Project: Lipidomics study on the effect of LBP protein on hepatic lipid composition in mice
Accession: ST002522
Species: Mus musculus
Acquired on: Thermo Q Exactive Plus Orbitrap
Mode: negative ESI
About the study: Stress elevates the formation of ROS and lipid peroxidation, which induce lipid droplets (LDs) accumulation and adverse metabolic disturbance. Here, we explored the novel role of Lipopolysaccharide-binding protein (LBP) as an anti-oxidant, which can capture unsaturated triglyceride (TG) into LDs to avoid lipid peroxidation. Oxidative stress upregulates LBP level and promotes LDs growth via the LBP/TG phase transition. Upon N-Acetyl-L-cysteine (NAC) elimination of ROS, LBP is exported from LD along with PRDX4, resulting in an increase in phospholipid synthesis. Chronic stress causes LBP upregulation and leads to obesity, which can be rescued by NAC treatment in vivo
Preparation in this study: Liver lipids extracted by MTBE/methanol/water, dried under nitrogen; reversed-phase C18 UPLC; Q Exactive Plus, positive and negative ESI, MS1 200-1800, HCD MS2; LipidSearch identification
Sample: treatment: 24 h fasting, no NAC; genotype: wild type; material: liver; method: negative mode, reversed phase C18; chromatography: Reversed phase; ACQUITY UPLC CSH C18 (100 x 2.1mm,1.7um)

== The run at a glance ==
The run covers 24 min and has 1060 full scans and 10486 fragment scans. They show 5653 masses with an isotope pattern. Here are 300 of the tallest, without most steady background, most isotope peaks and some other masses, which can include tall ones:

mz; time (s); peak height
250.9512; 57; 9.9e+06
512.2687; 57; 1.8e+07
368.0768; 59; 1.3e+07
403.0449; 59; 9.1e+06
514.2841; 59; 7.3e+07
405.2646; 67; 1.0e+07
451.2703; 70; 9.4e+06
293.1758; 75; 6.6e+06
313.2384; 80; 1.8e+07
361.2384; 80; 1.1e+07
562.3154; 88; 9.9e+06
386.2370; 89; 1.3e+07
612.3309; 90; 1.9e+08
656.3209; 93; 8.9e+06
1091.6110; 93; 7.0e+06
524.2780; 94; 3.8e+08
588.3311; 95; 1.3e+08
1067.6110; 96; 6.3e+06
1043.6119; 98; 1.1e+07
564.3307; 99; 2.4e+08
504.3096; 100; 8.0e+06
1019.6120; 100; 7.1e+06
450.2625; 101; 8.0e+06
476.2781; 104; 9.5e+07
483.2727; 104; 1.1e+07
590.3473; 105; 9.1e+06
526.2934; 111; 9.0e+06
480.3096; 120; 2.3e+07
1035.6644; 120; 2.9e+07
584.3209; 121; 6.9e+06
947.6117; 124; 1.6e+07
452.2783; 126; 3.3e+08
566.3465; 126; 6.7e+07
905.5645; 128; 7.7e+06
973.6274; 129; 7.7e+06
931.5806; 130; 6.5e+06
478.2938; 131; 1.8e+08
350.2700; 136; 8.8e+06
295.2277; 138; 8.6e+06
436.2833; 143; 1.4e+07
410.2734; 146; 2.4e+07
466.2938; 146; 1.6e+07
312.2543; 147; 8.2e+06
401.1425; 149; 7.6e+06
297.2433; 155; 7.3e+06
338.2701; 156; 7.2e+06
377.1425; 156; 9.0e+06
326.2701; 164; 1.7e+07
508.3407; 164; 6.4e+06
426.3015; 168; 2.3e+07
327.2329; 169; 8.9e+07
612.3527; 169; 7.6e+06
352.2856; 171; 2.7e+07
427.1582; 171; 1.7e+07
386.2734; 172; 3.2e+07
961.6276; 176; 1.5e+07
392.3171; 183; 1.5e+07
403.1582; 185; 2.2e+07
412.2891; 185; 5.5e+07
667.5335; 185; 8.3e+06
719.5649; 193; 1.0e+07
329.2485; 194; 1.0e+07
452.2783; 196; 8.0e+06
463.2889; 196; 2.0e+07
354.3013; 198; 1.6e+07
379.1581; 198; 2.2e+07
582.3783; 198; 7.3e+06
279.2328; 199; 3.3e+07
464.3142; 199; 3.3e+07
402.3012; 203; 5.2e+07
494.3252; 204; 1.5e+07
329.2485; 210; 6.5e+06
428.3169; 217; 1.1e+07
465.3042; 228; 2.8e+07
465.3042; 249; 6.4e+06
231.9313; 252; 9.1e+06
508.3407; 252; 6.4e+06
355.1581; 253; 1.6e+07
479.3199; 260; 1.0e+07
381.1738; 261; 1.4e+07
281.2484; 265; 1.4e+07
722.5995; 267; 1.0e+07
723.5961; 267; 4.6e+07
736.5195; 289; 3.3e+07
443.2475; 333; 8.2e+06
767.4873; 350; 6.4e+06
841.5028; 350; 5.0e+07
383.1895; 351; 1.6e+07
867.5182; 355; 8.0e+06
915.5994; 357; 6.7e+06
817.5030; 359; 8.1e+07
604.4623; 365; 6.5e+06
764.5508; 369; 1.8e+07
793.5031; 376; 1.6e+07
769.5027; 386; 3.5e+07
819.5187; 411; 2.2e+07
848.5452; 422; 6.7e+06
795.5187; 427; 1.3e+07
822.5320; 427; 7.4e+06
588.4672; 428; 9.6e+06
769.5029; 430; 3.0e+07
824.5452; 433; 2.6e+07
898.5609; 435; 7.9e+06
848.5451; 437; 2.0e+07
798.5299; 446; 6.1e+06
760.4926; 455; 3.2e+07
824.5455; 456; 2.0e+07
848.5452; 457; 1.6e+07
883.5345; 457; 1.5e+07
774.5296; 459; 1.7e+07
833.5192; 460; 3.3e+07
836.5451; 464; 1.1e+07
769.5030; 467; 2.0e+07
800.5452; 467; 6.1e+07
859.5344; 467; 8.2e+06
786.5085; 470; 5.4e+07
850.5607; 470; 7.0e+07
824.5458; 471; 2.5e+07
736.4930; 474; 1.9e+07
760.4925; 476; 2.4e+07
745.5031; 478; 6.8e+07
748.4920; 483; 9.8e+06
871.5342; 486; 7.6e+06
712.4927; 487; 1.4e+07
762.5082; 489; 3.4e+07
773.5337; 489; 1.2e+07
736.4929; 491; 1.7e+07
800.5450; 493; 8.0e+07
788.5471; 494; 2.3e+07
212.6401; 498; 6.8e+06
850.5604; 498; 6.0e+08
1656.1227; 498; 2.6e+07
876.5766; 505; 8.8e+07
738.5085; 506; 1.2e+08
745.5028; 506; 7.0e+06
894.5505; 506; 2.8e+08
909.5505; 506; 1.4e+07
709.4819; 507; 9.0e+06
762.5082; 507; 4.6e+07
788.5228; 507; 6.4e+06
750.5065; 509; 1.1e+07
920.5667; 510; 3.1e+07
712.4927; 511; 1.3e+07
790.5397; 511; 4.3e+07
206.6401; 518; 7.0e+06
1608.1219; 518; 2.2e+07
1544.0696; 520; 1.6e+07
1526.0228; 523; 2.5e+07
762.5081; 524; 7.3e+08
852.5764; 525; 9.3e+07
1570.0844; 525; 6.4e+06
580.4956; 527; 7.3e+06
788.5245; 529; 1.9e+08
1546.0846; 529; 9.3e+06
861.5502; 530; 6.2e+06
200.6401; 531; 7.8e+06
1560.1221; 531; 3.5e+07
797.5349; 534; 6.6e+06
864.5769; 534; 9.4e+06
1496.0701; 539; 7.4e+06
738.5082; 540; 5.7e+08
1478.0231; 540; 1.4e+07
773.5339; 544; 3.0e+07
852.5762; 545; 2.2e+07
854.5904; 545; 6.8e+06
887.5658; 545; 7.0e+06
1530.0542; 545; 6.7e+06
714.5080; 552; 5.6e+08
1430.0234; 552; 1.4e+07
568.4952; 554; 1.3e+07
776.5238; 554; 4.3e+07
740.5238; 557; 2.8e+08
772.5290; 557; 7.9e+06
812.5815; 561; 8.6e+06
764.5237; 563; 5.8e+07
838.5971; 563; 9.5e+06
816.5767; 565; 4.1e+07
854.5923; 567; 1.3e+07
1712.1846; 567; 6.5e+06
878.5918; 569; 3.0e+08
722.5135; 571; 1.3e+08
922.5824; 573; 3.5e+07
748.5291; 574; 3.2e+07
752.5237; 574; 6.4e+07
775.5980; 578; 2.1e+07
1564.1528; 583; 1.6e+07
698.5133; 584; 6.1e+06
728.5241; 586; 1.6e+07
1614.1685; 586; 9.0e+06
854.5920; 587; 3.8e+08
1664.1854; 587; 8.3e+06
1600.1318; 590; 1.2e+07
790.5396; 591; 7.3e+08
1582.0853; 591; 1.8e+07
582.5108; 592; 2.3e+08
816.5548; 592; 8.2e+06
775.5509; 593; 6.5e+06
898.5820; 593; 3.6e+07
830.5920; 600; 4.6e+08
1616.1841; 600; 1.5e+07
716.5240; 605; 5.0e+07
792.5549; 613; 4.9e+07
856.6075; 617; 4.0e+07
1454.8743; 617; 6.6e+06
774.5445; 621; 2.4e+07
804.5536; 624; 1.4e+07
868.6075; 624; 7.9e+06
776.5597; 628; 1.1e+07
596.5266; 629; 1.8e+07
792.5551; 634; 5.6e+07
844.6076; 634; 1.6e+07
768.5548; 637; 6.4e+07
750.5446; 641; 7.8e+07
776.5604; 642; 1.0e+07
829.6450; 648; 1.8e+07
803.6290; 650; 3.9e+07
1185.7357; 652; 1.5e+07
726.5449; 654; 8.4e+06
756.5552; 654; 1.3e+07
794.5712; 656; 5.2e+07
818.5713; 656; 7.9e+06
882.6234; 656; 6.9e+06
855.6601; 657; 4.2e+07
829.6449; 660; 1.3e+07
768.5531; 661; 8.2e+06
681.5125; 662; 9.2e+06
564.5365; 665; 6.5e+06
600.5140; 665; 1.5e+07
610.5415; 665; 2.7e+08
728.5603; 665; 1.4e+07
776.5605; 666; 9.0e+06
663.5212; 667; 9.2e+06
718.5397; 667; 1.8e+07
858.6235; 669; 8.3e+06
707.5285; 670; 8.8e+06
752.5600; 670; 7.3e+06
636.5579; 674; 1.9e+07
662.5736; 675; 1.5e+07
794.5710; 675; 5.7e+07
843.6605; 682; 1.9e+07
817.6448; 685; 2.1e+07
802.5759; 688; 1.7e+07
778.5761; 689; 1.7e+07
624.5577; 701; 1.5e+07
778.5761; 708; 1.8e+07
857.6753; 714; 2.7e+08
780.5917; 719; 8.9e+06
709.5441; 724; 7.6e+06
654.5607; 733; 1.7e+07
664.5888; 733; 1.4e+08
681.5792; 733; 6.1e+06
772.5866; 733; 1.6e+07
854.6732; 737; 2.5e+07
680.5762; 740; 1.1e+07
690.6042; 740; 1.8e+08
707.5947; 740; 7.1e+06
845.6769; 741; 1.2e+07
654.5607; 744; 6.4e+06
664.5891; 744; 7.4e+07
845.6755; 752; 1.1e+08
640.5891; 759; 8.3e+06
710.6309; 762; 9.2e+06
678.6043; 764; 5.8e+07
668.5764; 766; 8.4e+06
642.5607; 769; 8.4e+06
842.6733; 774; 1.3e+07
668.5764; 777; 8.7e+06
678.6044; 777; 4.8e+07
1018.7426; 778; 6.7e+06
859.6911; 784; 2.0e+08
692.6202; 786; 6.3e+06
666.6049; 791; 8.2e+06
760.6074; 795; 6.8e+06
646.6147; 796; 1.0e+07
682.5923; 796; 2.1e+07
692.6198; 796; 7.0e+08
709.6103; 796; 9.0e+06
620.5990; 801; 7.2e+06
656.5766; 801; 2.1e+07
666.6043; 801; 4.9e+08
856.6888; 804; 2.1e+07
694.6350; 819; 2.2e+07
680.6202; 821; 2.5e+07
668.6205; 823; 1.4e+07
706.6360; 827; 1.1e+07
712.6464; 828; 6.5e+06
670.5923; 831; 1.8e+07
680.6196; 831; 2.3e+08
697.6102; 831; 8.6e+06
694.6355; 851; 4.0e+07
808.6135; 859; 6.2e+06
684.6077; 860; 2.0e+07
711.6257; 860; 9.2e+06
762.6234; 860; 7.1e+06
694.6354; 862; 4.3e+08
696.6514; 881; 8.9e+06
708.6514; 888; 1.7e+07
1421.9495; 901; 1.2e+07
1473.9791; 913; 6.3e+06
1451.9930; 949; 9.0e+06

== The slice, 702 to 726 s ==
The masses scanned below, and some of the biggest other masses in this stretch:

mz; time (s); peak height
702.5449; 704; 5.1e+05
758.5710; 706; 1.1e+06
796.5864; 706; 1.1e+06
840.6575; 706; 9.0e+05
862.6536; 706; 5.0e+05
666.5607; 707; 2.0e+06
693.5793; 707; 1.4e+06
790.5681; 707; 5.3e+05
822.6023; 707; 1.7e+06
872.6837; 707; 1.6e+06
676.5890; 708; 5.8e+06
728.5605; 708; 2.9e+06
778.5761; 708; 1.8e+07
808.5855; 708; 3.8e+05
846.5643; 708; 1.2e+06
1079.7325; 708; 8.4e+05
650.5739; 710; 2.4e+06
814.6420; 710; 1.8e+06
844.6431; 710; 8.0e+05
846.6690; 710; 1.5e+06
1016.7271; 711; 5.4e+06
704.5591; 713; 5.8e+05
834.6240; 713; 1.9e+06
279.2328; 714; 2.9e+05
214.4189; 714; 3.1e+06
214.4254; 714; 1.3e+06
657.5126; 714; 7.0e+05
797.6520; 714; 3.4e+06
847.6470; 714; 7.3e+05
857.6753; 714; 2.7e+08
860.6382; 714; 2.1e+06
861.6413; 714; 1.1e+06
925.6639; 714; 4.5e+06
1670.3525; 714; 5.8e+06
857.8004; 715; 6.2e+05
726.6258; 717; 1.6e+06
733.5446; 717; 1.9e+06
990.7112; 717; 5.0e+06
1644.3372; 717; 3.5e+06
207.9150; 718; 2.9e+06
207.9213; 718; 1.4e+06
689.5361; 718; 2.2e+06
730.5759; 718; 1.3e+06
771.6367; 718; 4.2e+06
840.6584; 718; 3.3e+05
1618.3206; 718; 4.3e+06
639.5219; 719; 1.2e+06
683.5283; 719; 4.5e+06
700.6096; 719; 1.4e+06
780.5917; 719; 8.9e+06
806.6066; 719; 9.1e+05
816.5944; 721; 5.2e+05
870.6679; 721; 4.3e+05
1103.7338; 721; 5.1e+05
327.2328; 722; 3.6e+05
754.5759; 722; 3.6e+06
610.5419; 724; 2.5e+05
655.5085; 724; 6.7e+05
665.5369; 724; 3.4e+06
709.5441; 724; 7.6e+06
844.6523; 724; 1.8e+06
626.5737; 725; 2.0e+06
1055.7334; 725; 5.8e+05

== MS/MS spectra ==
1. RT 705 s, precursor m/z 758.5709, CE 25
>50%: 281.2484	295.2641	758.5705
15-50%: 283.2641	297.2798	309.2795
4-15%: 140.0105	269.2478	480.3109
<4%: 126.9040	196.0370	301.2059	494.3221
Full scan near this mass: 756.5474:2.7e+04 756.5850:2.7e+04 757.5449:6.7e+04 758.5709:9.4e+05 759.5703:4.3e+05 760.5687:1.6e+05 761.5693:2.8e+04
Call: PE 37:1, C42H82NO8P, [M-H]-; phosphatidylethanolamine by its class-specific fragments.
Peak formulas, by exact mass: 758.5705 = C42H81NO8P- precursor; 309.2795 = C20H37O2-; 297.2798 = C19H37O2-; 295.2641 = C19H35O2-; 283.2641 = C18H35O2-; 281.2484 = C18H33O2-; 269.2478 = C17H33O2-

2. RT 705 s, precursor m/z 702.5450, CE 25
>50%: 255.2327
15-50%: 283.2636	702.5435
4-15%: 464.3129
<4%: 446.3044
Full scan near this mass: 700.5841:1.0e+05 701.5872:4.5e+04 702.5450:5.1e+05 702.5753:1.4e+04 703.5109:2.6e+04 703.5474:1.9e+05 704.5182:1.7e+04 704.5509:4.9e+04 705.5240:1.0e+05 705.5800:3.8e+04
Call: Composition C39H77NO7P-; not identified further.
Peak formulas, by exact mass: 702.5435 = C39H77NO7P- precursor; 464.3129 = C23H47NO6P-; 283.2636 = C18H35O2-; 255.2327 = C16H31O2-

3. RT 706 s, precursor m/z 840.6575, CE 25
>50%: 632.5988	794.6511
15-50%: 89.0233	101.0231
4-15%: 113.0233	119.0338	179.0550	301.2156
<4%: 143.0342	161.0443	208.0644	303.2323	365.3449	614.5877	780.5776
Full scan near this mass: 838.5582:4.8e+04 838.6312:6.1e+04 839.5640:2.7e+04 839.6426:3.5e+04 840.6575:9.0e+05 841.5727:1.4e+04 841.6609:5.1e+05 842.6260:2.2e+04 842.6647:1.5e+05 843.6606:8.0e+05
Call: Composition C48H90NO10-; not identified further.
Peak formulas, by exact mass: 794.6511 = C47H88NO8-; 632.5988 = C41H78NO3-; 179.0550 = C6H11O6-

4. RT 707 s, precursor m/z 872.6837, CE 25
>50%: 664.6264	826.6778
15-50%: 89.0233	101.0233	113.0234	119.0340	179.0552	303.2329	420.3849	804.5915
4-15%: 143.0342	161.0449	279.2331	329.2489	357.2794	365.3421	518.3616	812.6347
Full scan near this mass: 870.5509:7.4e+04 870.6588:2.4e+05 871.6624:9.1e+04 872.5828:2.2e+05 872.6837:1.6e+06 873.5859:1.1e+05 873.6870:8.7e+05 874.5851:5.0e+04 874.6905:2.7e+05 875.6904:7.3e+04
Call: Composition C49H94NO11-; not identified further.
Peak formulas, by exact mass: 826.6778 = C48H92NO9-; 420.3849 = C27H50NO2-; 365.3421 = C24H45O2-; 357.2794 = C24H37O2-; 329.2489 = C22H33O2-; 303.2329 = C20H31O2-; 279.2331 = C18H31O2-; 179.0552 = C6H11O6-; 161.0449 = C6H9O5-; 143.0342 = C6H7O4-; 119.0340 = C4H7O4-; 113.0234 = C5H5O3-

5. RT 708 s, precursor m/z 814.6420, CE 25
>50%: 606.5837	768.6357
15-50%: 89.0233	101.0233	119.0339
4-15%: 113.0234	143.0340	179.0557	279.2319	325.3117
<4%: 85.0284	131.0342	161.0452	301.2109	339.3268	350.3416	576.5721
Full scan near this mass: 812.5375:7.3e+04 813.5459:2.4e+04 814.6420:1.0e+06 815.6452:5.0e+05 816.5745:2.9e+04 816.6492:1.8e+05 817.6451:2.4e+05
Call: Composition C46H88NO10-; not identified further.
Peak formulas, by exact mass: 768.6357 = C45H86NO8-; 606.5837 = C39H76NO3-; 325.3117 = C21H41O2-; 279.2319 = C18H31O2-; 179.0557 = C6H11O6-; 143.0340 = C6H7O4-; 119.0339 = C4H7O4-; 113.0234 = C5H5O3-

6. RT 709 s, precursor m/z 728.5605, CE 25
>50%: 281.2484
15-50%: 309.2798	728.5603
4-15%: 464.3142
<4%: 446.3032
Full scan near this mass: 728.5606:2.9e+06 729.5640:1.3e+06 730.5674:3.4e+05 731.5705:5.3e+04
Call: Composition C41H79NO7P-; not identified further. Likely class: Glycerophospholipids.
Peak formulas, by exact mass: 728.5603 = C41H79NO7P- precursor; 464.3142 = C23H47NO6P-; 309.2798 = C20H37O2-; 281.2484 = C18H33O2-

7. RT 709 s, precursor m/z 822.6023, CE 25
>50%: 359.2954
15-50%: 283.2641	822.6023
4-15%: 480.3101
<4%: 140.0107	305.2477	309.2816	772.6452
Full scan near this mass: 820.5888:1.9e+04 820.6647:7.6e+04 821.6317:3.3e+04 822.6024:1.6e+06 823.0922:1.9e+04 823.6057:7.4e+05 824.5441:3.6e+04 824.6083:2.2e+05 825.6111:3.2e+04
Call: Level 3: PE 18:0_24:4 | C47H86NO8P | [M-H]-.
Peak formulas, by exact mass: 822.6023 = C47H85NO8P- precursor; 480.3101 = C23H47NO7P-; 359.2954 = C24H39O2-; 283.2641 = C18H35O2-

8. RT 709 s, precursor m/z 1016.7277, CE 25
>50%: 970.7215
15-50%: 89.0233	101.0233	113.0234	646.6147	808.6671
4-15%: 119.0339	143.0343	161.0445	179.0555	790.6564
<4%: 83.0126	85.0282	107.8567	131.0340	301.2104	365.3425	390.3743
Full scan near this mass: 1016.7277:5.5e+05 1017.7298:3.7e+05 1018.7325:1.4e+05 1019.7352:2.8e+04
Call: Composition C55H102NO15-; not identified further. Likely class: Sphingolipids.
Peak formulas, by exact mass: 970.7215 = C54H100NO13-; 808.6671 = C48H90NO8-; 790.6564 = C48H88NO7-; 646.6147 = C42H80NO3-; 179.0555 = C6H11O6-; 161.0445 = C6H9O5-; 143.0343 = C6H7O4-; 119.0339 = C4H7O4-; 113.0234 = C5H5O3-; 101.0233 = C4H5O3-

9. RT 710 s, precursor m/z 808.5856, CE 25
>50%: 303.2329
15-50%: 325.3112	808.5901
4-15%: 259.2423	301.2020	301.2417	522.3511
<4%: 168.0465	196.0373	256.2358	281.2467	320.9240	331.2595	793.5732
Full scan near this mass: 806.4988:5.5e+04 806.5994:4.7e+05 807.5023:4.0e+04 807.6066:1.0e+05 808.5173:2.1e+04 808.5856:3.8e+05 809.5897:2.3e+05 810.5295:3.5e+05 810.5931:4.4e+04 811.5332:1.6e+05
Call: The fragments point to phosphatidylethanolamine: PE 20:4_21:0, C46H84NO8P, [M-H]-. Double-bond positions are not determined.
Peak formulas, by exact mass: 808.5901 = C46H83NO8P- precursor; 325.3112 = C21H41O2-; 303.2329 = C20H31O2-; 301.2020 = C16H29O5-; 259.2423 = C19H31-

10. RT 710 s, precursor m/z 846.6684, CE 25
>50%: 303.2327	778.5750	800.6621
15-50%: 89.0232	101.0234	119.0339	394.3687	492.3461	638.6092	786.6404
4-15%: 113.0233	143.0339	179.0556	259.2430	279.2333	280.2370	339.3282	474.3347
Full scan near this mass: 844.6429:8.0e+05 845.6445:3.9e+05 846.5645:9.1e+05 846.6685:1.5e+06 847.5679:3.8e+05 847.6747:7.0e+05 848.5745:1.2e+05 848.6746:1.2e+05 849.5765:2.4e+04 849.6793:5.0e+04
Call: Composition C47H92NO11-; not identified further.
Peak formulas, by exact mass: 800.6621 = C46H90NO9-; 638.6092 = C40H80NO4-; 394.3687 = C25H48NO2-; 303.2327 = C20H31O2-; 279.2333 = C18H31O2-; 259.2430 = C19H31-; 179.0556 = C6H11O6-; 143.0339 = C6H7O4-; 119.0339 = C4H7O4-; 113.0233 = C5H5O3-; 101.0234 = C4H5O3-

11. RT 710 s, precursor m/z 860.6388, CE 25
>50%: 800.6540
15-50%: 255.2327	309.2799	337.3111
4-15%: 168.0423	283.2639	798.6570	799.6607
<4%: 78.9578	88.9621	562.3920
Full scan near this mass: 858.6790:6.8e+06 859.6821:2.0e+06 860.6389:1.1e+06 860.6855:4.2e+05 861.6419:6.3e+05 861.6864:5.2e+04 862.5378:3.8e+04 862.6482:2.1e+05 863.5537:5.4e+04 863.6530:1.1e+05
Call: Ion formula probably C47H91NO10P-.
Peak formulas, by exact mass: 337.3111 = C22H41O2-; 309.2799 = C20H37O2-; 283.2639 = C18H35O2-; 255.2327 = C16H31O2-; 168.0423 = C4H11NO4P-

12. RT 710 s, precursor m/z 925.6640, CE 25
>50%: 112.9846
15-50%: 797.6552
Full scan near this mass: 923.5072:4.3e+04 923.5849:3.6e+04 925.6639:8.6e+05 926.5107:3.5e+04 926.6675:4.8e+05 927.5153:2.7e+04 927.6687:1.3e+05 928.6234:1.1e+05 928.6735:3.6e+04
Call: Composition C49H95N2NaO10P-; not identified further. This ion alone may not settle the call.
Peak formulas, by exact mass: 797.6552 = C46H90N2O6P-; 112.9846 = C2H2NaO4-

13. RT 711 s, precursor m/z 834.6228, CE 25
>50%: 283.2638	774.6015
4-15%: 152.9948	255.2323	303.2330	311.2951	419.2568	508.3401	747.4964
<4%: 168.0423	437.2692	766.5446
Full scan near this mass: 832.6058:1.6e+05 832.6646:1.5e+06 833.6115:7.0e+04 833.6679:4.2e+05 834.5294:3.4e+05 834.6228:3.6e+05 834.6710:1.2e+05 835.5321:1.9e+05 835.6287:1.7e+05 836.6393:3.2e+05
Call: Likely the lipid PC 36:0 (C44H88NO8P, [M+HCOO]-). The spectrum may be mixed.
Peak formulas, by exact mass: 774.6015 = C43H85NO8P-; 508.3401 = C25H51NO7P-; 419.2568 = C21H40O6P-; 311.2951 = C20H39O2-; 303.2330 = C20H31O2-; 283.2638 = C18H35O2-; 255.2323 = C16H31O2-; 152.9948 = C3H6O5P-

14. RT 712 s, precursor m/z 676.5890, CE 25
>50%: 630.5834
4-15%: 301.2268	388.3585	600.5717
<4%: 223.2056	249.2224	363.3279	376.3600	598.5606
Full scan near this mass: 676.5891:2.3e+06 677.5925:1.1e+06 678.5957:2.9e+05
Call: Composition C42H78NO5-; not identified further. Likely class: Sphingolipids.
Peak formulas, by exact mass: 630.5834 = C41H76NO3-; 600.5717 = C40H74NO2-; 388.3585 = C26H46NO-

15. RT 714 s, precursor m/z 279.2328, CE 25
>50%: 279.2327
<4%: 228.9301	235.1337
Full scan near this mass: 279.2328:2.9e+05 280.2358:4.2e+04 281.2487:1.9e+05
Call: Ion formula probably C18H31O2-. This scan alone may not settle the call.

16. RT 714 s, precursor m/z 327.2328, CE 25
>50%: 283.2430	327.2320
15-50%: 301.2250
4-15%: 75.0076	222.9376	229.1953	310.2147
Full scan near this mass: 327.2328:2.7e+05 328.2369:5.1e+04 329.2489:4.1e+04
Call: Ion formula probably C22H31O2-. This scan alone may not settle the call.
Peak formulas, by exact mass: 327.2320 = C22H31O2- precursor; 283.2430 = C21H31-; 229.1953 = C17H25-

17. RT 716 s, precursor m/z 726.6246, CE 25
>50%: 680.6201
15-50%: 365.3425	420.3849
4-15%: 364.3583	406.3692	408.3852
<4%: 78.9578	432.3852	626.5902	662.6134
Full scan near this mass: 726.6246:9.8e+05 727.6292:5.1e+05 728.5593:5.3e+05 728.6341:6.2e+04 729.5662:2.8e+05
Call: Composition C43H84NO7-; not identified further. Likely class: Sphingolipids.
Peak formulas, by exact mass: 680.6201 = C42H82NO5-; 420.3849 = C27H50NO2-; 408.3852 = C26H50NO2-; 406.3692 = C26H48NO2-; 365.3425 = C24H45O2-; 364.3583 = C24H46NO-

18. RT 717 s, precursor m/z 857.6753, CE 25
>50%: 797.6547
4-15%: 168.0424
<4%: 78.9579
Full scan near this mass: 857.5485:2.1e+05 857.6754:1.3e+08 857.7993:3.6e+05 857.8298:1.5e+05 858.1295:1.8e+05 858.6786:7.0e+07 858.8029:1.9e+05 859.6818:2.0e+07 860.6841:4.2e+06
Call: Lipid SM 42:2;O2 (C47H93N2O6P, [M+HCOO]-); chains and positions are not fixed.
Peak formulas, by exact mass: 797.6547 = C46H90N2O6P-; 168.0424 = C4H11NO4P-

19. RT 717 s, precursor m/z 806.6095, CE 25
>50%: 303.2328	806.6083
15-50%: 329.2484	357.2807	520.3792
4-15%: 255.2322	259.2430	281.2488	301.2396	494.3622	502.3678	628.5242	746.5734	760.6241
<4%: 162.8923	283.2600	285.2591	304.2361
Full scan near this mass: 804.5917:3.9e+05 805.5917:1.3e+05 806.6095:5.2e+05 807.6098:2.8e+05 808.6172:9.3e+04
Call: C47H85NO7P-; most likely C47H86NO7P as [M-H]-. No structure assigned. Likely class: Glycerophospholipids.
Peak formulas, by exact mass: 806.6083 = C47H85NO7P- precursor; 494.3622 = C25H53NO6P-; 329.2484 = C22H33O2-; 303.2328 = C20H31O2-; 281.2488 = C18H33O2-; 259.2430 = C19H31-; 255.2322 = C16H31O2-

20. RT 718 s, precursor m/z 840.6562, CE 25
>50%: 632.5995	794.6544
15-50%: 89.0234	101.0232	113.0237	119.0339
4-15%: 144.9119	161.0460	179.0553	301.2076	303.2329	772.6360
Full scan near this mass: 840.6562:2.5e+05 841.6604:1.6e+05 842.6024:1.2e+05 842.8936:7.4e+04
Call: Composition C48H90NO10-; not identified further.

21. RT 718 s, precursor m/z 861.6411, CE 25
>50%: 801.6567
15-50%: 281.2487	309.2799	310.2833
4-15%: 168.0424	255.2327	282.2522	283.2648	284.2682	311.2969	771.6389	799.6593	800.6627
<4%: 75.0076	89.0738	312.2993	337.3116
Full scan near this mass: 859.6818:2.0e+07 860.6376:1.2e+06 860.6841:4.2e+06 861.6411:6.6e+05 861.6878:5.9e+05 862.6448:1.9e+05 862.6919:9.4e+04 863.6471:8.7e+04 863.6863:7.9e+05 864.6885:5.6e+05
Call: Ion formula probably C47H91NO10P-. The selected precursor is its M+1 isotope peak.

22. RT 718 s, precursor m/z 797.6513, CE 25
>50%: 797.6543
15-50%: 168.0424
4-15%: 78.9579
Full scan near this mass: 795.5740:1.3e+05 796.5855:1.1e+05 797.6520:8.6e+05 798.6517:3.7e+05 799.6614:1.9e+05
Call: Appears at about the same time as scan 18, which has this ion among its fragments, so it may be a piece formed before the scan. Without that clue: Likely the lipid SM 41:2;O2 (C46H91N2O6P, [M-H]-).
Peak formulas, by exact mass: 797.6543 = C46H90N2O6P- precursor; 168.0424 = C4H11NO4P-

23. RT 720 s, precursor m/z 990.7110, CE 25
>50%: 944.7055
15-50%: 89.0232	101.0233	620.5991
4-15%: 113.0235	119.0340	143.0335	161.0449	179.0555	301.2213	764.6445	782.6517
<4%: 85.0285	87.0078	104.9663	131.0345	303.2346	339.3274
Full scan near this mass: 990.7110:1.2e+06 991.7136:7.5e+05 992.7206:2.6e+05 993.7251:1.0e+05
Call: Composition C53H100NO15-; not identified further. Likely class: Sphingolipids.
Peak formulas, by exact mass: 944.7055 = C52H98NO13-; 782.6517 = C46H88NO8-; 620.5991 = C40H78NO3-; 179.0555 = C6H11O6-; 161.0449 = C6H9O5-; 119.0340 = C4H7O4-; 113.0235 = C5H5O3-

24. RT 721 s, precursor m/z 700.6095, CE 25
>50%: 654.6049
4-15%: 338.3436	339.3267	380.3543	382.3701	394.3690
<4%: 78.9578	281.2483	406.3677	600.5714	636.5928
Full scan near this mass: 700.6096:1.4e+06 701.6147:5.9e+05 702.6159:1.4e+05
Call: Composition C41H82NO7-; not identified further. Likely class: Sphingolipids.
Peak formulas, by exact mass: 654.6049 = C40H80NO5-; 394.3690 = C25H48NO2-; 339.3267 = C22H43O2-

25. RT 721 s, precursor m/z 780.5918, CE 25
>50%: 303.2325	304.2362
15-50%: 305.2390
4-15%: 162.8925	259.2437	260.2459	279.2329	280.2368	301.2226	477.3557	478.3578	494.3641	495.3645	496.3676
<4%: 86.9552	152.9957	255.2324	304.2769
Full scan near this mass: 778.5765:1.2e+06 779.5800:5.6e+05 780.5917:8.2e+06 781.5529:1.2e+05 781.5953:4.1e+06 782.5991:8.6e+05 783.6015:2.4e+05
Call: Composition C45H83NO7P-; not identified further.

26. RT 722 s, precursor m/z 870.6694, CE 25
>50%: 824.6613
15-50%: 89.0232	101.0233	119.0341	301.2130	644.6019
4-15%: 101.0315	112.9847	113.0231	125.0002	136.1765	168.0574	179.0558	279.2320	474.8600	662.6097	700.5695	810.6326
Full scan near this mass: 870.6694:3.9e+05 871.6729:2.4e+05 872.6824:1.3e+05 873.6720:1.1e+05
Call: Composition C49H92NO11-; not identified further. Likely class: Sphingolipids.
Peak formulas, by exact mass: 824.6613 = C48H90NO9-; 662.6097 = C42H80NO4-; 279.2320 = C18H31O2-; 179.0558 = C6H11O6-; 119.0341 = C4H7O4-

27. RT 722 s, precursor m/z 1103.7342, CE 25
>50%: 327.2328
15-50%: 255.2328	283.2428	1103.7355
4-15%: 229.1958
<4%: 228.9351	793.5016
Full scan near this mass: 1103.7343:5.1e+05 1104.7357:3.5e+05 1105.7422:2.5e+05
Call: C66H104O11P-; most likely C66H105O11P as [M-H]-. No structure assigned. Likely class: Glycerophospholipids.
Peak formulas, by exact mass: 1103.7355 = C66H104O11P- precursor; 327.2328 = C22H31O2-; 283.2428 = C21H31-; 255.2328 = C16H31O2-; 229.1958 = C17H25-
Candidates for C66H105O11P [M-H]-, with the chance of each: CCC=CCC=CCC=CCC=CCC=CCC=CCCC(=O)OCC(COP(=O)(O)OCC(CO)OC(=O)CCCCCCCCCCCCCCC)OC(=O)CCC=CCC=CCC=CCC=CCC=CCC=CCC 0.42; CCC=CCC=CCC=CCC=CCC=CCC=CCCC(=O)OC(CO)COP(=O)(O)OCC(COC(=O)CCCCCCCCCCCCCCC)OC(=O)CCC=CCC=CCC=CCC=CCC=CCC=CCC 0.19; CCC=CCC=CCC=CCC=CCC=CCC=CCCC(=O)OCC(COP(=O)(O)OCC(CO)OC(=O)CCCCCCCC=CCC=CCC=CCC)OC(=O)CCCCCCCCCC=CCC=CCC=CCC 0.10; CCC=CCC=CCC=CCC=CCC=CCC=CCCC(=O)OC(COC(=O)CCCC=CCC=CCC=CCC=CCC=CCC)COP(=O)(O)OCC(CO)OC(=O)CCCCCCCC=CCCCCCCCC 0.04; CCC=CCC=CCC=CCC=CCC=CCC=CCCC(=O)OC(COC(=O)CCCCCCCC=CCCCCCCCC)COP(=O)(O)OCC(CO)OC(=O)CCCC=CCC=CCC=CCC=CCC=CCC 0.03; not listed 0.22

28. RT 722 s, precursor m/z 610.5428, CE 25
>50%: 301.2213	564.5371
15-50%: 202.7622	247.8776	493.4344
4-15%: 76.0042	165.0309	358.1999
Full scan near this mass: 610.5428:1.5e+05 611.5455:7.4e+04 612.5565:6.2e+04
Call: Ion formula probably C37H72NO5-.

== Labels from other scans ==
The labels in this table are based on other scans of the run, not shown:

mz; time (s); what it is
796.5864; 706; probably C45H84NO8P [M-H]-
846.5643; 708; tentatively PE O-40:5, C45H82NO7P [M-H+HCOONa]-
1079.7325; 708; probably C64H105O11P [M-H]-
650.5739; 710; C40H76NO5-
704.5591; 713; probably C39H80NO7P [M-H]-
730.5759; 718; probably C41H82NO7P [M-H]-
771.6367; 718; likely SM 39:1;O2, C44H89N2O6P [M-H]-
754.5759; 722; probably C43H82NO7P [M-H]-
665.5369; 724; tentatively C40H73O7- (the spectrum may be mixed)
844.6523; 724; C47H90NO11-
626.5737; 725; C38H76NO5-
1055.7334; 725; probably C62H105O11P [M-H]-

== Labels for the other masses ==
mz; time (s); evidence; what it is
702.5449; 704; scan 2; C39H77NO7P-
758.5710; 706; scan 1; PE 37:1, C42H82NO8P [M-H]-
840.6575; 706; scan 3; C48H90NO10-
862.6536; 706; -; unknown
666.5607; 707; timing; probably [M+Cl]- of the molecule that gives 676.5890 (C41H77NO3)
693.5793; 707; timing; probably [M+NO3]- of the molecule that gives 676.5890 (C41H77NO3)
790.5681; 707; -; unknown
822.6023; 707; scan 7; PE 18:0_24:4, C47H86NO8P [M-H]-
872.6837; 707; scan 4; C49H94NO11-
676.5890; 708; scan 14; C42H78NO5-, which with 666.5607 and 693.5793 fits [M+HCOO]- of C41H77NO3
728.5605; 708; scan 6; C41H79NO7P-
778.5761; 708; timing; probably [M-H]- of the molecule that gives 846.5643 (tentatively PE O-40:5)
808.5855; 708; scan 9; PE 20:4_21:0, C46H84NO8P [M-H]-
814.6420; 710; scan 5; C46H88NO10-
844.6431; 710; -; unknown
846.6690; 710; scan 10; C47H92NO11-
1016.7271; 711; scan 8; C55H102NO15-
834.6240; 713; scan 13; likely PC 36:0, C44H88NO8P [M+HCOO]- (the spectrum may be mixed)
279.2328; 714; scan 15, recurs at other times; tentatively C18H31O2- (perhaps background, or a peak's tail)
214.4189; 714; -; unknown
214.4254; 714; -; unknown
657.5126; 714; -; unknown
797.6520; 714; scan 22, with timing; likely SM 41:2;O2, C46H91N2O6P [M-H]-, though it may just be an in-source fragment of the molecule that gives 857.6753 (SM 42:2;O2)
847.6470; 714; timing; probably [M+Cl]- of the molecule that gives 857.6753 (SM 42:2;O2)
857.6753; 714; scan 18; SM 42:2;O2, C47H93N2O6P [M+HCOO]-
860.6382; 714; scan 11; tentatively C47H91NO10P-
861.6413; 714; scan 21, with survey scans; probably an isotope peak of 860.6382
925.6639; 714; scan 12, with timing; probably [M+HCOO+HCOONa]- of the molecule that gives 857.6753 (SM 42:2;O2)
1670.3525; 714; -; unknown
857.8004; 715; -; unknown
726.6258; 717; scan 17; C43H84NO7-
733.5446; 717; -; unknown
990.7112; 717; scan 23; C53H100NO15-
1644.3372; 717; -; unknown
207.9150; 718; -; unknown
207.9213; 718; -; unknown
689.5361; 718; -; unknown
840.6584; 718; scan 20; probably C48H90NO10-
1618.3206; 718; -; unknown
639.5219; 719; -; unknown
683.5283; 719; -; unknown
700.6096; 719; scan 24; C41H82NO7-
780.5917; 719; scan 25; probably C45H83NO7P-
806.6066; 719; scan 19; probably C47H86NO7P [M-H]-
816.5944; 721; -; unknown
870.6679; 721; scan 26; C49H92NO11-
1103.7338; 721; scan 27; probably C66H105O11P [M-H]-
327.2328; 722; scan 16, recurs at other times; tentatively C22H31O2- (perhaps background, or a peak's tail)
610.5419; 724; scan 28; tentatively C37H72NO5-
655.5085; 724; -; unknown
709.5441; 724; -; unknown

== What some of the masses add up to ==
- At 708 s, 2 masses probably come from one molecule, tentatively PE O-40:5 (C45H82NO7P): 846.5643 [M-H+HCOONa]- and 778.5761 [M-H]-.
- At 708 s, 3 masses probably come from one molecule, C41H77NO3: 676.5890 [M+HCOO]-, 666.5607 [M+Cl]- and 693.5793 [M+NO3]-.
- At 714 s, 3 masses probably come from one molecule, SM 42:2;O2 (C47H93N2O6P): 857.6753 [M+HCOO]-, 847.6470 [M+Cl]- and 925.6639 [M+HCOO+HCOONa]-.